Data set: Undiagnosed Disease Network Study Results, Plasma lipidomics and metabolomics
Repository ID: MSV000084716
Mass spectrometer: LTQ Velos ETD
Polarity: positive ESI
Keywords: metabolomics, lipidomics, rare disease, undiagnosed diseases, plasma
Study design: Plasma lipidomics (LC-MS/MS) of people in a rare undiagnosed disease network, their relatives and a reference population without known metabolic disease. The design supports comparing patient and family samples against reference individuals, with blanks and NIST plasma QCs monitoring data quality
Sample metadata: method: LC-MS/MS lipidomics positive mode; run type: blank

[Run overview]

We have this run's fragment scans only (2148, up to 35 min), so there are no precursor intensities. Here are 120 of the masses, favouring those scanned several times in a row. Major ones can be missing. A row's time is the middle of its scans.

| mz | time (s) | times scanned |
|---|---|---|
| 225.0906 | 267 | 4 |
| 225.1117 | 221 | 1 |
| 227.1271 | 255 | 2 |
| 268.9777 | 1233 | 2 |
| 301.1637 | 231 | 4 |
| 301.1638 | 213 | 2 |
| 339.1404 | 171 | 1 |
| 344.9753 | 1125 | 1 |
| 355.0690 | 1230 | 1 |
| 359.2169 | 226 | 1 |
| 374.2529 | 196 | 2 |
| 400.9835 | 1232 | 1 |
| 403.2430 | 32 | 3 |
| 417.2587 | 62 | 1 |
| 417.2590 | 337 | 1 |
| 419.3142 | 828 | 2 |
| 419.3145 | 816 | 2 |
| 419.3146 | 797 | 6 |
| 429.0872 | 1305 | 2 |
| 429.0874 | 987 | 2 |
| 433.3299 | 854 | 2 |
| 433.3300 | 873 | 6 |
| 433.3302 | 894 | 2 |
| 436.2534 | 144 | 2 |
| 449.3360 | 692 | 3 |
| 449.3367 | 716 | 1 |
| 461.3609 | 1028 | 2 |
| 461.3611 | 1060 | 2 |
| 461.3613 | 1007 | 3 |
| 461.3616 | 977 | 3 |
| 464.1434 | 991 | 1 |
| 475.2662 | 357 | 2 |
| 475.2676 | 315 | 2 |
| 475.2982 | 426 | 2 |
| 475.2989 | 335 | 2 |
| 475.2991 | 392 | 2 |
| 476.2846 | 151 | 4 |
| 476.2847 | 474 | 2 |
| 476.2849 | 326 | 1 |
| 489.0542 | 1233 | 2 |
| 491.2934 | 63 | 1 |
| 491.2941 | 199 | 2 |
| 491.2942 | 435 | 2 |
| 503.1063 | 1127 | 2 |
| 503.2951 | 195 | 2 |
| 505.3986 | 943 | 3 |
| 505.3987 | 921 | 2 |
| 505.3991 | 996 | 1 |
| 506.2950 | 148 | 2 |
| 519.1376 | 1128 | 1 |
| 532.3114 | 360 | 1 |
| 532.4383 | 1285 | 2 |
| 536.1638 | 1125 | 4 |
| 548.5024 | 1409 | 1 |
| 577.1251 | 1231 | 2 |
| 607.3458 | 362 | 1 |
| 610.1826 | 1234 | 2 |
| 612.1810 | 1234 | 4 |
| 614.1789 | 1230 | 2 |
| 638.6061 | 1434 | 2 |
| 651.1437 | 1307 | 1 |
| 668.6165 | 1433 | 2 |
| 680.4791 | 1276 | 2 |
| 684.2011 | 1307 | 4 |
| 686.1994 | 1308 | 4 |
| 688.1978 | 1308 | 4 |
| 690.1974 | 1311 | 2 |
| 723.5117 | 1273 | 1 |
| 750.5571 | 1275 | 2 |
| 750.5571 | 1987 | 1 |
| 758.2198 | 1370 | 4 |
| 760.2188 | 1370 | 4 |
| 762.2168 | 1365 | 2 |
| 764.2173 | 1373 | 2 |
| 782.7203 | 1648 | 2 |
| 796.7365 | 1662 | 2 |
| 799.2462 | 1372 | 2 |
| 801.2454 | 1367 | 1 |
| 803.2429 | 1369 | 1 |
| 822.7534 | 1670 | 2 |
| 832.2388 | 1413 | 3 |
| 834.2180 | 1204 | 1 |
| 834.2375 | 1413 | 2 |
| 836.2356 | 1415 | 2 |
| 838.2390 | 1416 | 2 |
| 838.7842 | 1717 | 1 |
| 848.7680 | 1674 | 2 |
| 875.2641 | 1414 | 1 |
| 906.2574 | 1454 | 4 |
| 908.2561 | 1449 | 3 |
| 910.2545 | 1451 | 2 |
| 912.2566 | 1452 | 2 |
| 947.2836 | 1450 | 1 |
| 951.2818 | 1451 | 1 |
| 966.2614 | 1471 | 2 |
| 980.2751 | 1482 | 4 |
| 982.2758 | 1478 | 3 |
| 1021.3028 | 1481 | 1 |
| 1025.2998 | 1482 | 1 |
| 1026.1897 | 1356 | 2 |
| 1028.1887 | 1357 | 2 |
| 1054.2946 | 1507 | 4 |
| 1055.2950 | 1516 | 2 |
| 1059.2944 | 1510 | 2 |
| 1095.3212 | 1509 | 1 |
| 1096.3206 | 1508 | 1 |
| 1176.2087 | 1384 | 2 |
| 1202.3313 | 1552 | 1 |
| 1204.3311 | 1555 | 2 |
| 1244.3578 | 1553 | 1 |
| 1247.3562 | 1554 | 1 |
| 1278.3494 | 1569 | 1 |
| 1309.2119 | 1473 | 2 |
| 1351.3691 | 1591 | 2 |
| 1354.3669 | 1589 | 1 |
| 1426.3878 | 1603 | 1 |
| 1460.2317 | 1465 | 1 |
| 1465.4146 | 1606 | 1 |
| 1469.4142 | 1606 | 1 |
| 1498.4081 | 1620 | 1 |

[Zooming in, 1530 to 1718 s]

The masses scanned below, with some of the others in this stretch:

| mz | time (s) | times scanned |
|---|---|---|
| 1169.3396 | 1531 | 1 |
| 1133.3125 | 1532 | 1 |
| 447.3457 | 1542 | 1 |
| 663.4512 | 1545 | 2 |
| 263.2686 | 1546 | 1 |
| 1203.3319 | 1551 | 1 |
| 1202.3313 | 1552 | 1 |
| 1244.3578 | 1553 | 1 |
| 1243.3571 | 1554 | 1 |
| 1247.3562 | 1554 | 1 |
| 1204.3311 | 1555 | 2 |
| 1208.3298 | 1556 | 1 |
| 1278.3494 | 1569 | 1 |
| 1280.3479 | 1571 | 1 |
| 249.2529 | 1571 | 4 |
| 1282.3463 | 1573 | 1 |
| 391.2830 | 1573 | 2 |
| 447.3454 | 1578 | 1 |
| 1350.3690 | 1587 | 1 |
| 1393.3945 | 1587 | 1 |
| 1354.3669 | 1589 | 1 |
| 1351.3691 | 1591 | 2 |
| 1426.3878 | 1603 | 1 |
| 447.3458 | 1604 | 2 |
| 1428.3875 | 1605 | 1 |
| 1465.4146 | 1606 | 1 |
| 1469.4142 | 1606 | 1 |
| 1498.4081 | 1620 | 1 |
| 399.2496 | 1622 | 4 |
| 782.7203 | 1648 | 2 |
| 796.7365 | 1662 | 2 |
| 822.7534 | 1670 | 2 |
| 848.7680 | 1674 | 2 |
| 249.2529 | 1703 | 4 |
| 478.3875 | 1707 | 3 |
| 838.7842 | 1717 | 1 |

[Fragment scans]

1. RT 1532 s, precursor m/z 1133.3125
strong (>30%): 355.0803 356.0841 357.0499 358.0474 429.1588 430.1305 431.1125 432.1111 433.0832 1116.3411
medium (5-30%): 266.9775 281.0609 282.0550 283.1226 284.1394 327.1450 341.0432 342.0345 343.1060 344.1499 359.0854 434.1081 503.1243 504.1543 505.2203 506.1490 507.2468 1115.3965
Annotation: Likely siloxane background ion. This scan alone may not settle the call. Estimated probability 0.93.

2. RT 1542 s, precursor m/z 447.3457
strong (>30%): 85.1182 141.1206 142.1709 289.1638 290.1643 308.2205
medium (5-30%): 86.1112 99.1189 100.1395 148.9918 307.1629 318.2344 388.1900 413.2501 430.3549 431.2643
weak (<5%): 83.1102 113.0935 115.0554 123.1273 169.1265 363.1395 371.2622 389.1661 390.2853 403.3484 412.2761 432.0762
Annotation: Best ion formula, uncertain: C28H47O4+. This scan alone may not settle the call. Some main peaks are unassigned, so the spectrum may be mixed.

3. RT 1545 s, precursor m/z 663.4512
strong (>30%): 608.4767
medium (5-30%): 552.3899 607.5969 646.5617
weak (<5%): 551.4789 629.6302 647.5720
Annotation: Composition C42H64O4P+; not identified further. This scan alone may not settle the call.

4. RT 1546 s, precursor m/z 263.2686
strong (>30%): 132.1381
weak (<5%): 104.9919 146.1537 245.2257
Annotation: Best ion formula, uncertain: C14H35N2O2+. Estimated probability 0.74.
Annotated peaks: 132.1381 C7H18NO+

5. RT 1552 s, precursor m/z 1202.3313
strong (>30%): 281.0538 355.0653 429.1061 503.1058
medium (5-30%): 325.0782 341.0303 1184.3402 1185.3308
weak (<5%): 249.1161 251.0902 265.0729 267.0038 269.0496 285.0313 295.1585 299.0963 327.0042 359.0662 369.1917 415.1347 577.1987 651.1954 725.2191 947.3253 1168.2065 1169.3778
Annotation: Likely siloxane background ion. This scan alone may not settle the call. Estimated probability 0.93.

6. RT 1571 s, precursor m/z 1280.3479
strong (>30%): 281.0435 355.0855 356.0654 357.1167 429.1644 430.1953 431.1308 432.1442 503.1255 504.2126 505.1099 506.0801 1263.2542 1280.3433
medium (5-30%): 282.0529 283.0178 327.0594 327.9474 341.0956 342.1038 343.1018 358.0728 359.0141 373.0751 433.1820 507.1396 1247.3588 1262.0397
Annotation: Likely siloxane background ion. This scan alone may not settle the call. Estimated probability 0.92.

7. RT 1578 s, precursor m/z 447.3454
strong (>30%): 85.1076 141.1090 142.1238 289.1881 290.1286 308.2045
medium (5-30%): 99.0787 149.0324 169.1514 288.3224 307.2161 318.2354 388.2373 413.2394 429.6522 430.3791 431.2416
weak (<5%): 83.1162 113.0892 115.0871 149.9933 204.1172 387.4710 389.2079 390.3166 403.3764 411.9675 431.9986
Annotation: Best ion formula, uncertain: C28H47O4+. This scan alone may not settle the call. Some main peaks are unassigned, so the spectrum may be mixed.

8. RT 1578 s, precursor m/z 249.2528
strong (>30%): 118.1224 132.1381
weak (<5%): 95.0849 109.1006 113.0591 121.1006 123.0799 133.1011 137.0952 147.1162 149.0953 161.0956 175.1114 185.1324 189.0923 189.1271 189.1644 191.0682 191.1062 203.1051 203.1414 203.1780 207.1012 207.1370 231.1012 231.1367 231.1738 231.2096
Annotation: By mass alone: 132.1381 C7H18NO+, 118.1224 C6H16NO+.

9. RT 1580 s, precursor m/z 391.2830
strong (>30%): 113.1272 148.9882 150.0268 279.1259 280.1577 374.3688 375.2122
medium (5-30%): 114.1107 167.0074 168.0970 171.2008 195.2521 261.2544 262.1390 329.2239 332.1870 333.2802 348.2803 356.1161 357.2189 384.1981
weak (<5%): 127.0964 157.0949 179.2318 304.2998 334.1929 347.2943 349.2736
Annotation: Best ion formula, uncertain: C24H39O4+. This scan alone may not settle the call. Some main peaks are unassigned, so the spectrum may be mixed.

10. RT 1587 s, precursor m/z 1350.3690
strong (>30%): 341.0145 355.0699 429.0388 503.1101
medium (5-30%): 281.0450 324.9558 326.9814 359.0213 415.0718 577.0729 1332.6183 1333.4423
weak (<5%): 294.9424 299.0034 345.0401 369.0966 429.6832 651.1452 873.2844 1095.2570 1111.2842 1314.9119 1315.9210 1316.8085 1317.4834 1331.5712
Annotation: Likely siloxane background ion. This scan alone may not settle the call. Estimated probability 0.93.

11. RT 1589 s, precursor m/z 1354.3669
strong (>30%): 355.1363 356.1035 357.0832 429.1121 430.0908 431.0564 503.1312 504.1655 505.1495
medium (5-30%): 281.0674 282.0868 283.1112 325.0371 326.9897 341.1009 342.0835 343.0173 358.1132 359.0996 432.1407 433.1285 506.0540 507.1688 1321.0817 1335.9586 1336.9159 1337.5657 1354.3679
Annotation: Likely siloxane background ion. This scan alone may not settle the call. Estimated probability 0.93.

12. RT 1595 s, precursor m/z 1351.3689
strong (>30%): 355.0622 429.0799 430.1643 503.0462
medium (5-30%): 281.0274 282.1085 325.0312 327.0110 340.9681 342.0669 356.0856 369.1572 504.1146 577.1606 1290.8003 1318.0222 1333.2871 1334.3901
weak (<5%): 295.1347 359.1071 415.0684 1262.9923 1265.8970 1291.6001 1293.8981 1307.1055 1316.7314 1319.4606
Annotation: Likely siloxane background ion. This scan alone may not settle the call. Estimated probability 0.93.

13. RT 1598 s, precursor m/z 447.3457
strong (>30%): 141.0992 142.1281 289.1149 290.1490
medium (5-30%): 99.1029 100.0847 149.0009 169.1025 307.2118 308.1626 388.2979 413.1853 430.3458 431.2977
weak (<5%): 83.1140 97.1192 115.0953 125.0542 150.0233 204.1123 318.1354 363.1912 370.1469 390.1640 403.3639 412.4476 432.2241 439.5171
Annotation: Best ion formula, uncertain: C28H47O4+. This scan alone may not settle the call. Some main peaks are unassigned, so the spectrum may be mixed.

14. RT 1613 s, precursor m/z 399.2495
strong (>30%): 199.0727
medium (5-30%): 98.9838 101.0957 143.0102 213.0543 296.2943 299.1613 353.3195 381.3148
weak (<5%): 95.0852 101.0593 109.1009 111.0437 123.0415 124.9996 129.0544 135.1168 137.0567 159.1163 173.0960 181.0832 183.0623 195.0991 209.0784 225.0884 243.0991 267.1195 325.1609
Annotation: [M+H]+ of C18H39O7P. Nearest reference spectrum Tri(butoxyethyl)phosphate, O=P(OCCOCCCC)(OCCOCCCC)OCCOCCCC; the fit is partial, so an isomer is as likely. Class: Organic acids and derivatives / Organic phosphoric acids and derivatives.
Annotated peaks: 98.9838 H4O4P+ | 101.0957 C6H13O+ | 124.9996 C2H6O4P+ | 143.0102 C2H8O5P+ | 199.0727 C6H16O5P+ | 225.0884 C8H18O5P+ | 243.0991 C8H20O6P+ | 299.1613 C12H28O6P+

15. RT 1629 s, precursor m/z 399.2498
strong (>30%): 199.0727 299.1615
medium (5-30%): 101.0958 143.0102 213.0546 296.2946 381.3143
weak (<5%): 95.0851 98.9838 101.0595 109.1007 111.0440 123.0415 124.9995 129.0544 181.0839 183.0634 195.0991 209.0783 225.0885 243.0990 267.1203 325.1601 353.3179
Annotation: Formula C18H39O7P, ion [M+H]+. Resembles Tri(butoxyethyl)phosphate (CCCCOCCOP(=O)(OCCOCCCC)OCCOCCCC) but not peak for peak; possibly an isomer. (Organic acids and derivatives > Organic phosphoric acids and derivatives).
Annotated peaks: 98.9838 H4O4P+ | 101.0958 C6H13O+ | 124.9995 C2H6O4P+ | 143.0102 C2H8O5P+ | 199.0727 C6H16O5P+ | 225.0885 C8H18O5P+ | 243.0990 C8H20O6P+ | 299.1615 C12H28O6P+

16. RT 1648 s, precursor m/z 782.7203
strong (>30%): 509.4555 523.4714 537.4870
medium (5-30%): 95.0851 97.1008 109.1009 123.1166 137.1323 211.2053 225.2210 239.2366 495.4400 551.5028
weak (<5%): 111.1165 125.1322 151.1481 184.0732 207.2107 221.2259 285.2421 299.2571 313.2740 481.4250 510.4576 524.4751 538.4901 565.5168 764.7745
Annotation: [M+NH4]+ of TG 45:0, C48H92O6 (rule-based lipid annotation).
Annotated peaks: 95.0851 C7H11+ | 97.1008 C7H13+ | 109.1009 C8H13+ | 111.1165 C8H15+ | 123.1166 C9H15+ | 137.1323 C10H17+ | 211.2053 C14H27O+ | 225.2210 C15H29O+ | 239.2366 C16H31O+ | 495.4400 C31H59O4+ | 509.4555 C32H61O4+ | 523.4714 C33H63O4+ | 537.4870 C34H65O4+ | 551.5028 C35H67O4+ | 565.5168 C36H69O4+

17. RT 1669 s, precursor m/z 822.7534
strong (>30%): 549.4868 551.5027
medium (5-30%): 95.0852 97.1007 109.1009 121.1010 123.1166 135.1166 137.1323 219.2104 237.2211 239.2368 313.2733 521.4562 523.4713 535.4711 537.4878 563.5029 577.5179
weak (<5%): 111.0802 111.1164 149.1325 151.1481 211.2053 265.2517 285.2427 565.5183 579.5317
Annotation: Lipid: TG 48:1 (C51H96O6, [M+NH4]+).
Annotated peaks: 95.0852 C7H11+ | 97.1007 C7H13+ | 109.1009 C8H13+ | 121.1010 C9H13+ | 123.1166 C9H15+ | 135.1166 C10H15+ | 137.1323 C10H17+ | 219.2104 C16H27+ | 237.2211 C16H29O+ | 239.2368 C16H31O+ | 313.2733 C19H37O3+ | 521.4562 C33H61O4+ | 523.4713 C33H63O4+ | 535.4711 C34H63O4+ | 537.4878 C34H65O4+ | 549.4868 C35H65O4+ | 551.5027 C35H67O4+ | 563.5029 C36H67O4+ | 577.5179 C37H69O4+

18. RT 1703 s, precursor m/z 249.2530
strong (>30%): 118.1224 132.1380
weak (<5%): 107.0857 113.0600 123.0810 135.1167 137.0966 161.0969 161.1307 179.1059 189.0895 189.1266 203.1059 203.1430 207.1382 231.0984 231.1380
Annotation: By mass alone: 132.1380 C7H18NO+, 118.1224 C6H16NO+.

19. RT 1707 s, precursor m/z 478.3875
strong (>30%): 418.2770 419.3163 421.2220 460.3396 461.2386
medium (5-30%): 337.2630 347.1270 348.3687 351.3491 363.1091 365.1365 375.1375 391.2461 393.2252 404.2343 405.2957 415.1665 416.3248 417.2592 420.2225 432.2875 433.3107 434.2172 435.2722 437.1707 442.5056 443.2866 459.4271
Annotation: Best ion formula, uncertain: C29H52NO4+. This scan alone may not settle the call.

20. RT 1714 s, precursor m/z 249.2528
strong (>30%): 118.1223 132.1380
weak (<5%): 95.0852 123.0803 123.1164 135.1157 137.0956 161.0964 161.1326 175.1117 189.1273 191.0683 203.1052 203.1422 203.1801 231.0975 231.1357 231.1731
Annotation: By mass alone: 132.1380 C7H18NO+, 118.1223 C6H16NO+.

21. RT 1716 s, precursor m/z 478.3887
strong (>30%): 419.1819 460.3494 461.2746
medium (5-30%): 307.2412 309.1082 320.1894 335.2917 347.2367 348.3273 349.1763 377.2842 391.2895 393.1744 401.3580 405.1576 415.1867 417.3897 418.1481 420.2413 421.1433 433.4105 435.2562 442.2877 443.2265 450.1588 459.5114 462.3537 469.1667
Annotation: Best ion formula, uncertain: C29H52NO4+. This scan alone may not settle the call.

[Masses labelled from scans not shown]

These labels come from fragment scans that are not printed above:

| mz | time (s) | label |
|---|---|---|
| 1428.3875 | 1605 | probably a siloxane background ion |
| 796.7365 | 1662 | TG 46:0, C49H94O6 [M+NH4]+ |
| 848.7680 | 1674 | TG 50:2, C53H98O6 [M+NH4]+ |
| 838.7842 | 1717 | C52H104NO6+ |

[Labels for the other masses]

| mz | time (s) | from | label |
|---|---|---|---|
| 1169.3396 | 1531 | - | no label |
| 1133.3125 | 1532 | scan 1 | probably a siloxane background ion |
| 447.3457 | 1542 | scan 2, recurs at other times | tentatively C28H47O4+ (the spectrum may be mixed) (perhaps background, or a peak's tail) |
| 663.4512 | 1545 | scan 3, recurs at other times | probably C42H64O4P+ (perhaps background, or a peak's tail) |
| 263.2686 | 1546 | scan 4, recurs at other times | tentatively C14H35N2O2+ (perhaps background, or a peak's tail) |
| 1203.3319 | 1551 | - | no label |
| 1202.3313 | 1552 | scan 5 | probably a siloxane background ion |
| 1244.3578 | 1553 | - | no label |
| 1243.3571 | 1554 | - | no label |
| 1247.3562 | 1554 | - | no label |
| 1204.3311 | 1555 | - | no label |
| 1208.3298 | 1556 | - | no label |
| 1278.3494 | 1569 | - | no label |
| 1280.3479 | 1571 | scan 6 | probably a siloxane background ion |
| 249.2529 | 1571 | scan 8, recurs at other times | no label (perhaps background, or a peak's tail) |
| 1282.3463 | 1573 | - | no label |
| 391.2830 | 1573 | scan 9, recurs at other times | tentatively C24H39O4+ (the spectrum may be mixed) (perhaps background, or a peak's tail) |
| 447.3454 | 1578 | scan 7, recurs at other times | tentatively C28H47O4+ (the spectrum may be mixed) (perhaps background, or a peak's tail) |
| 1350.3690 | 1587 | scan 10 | probably a siloxane background ion |
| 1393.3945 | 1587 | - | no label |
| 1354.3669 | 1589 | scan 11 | probably a siloxane background ion |
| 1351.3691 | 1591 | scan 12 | probably a siloxane background ion |
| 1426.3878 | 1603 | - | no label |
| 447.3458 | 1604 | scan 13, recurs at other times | tentatively C28H47O4+ (the spectrum may be mixed) (perhaps background, or a peak's tail) |
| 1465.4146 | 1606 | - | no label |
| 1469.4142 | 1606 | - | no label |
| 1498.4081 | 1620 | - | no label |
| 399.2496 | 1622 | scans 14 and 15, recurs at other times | tentatively Tri(butoxyethyl)phosphate or an isomer, C18H39O7P [M+H]+, usually a lab contaminant (perhaps background, or a peak's tail) |
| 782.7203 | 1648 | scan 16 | TG 45:0, C48H92O6 [M+NH4]+ |
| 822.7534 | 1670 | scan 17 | TG 48:1, C51H96O6 [M+NH4]+ |
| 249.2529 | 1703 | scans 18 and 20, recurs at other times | no label (perhaps background, or a peak's tail) |
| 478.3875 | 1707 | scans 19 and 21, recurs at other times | tentatively C29H52NO4+ (perhaps background, or a peak's tail) |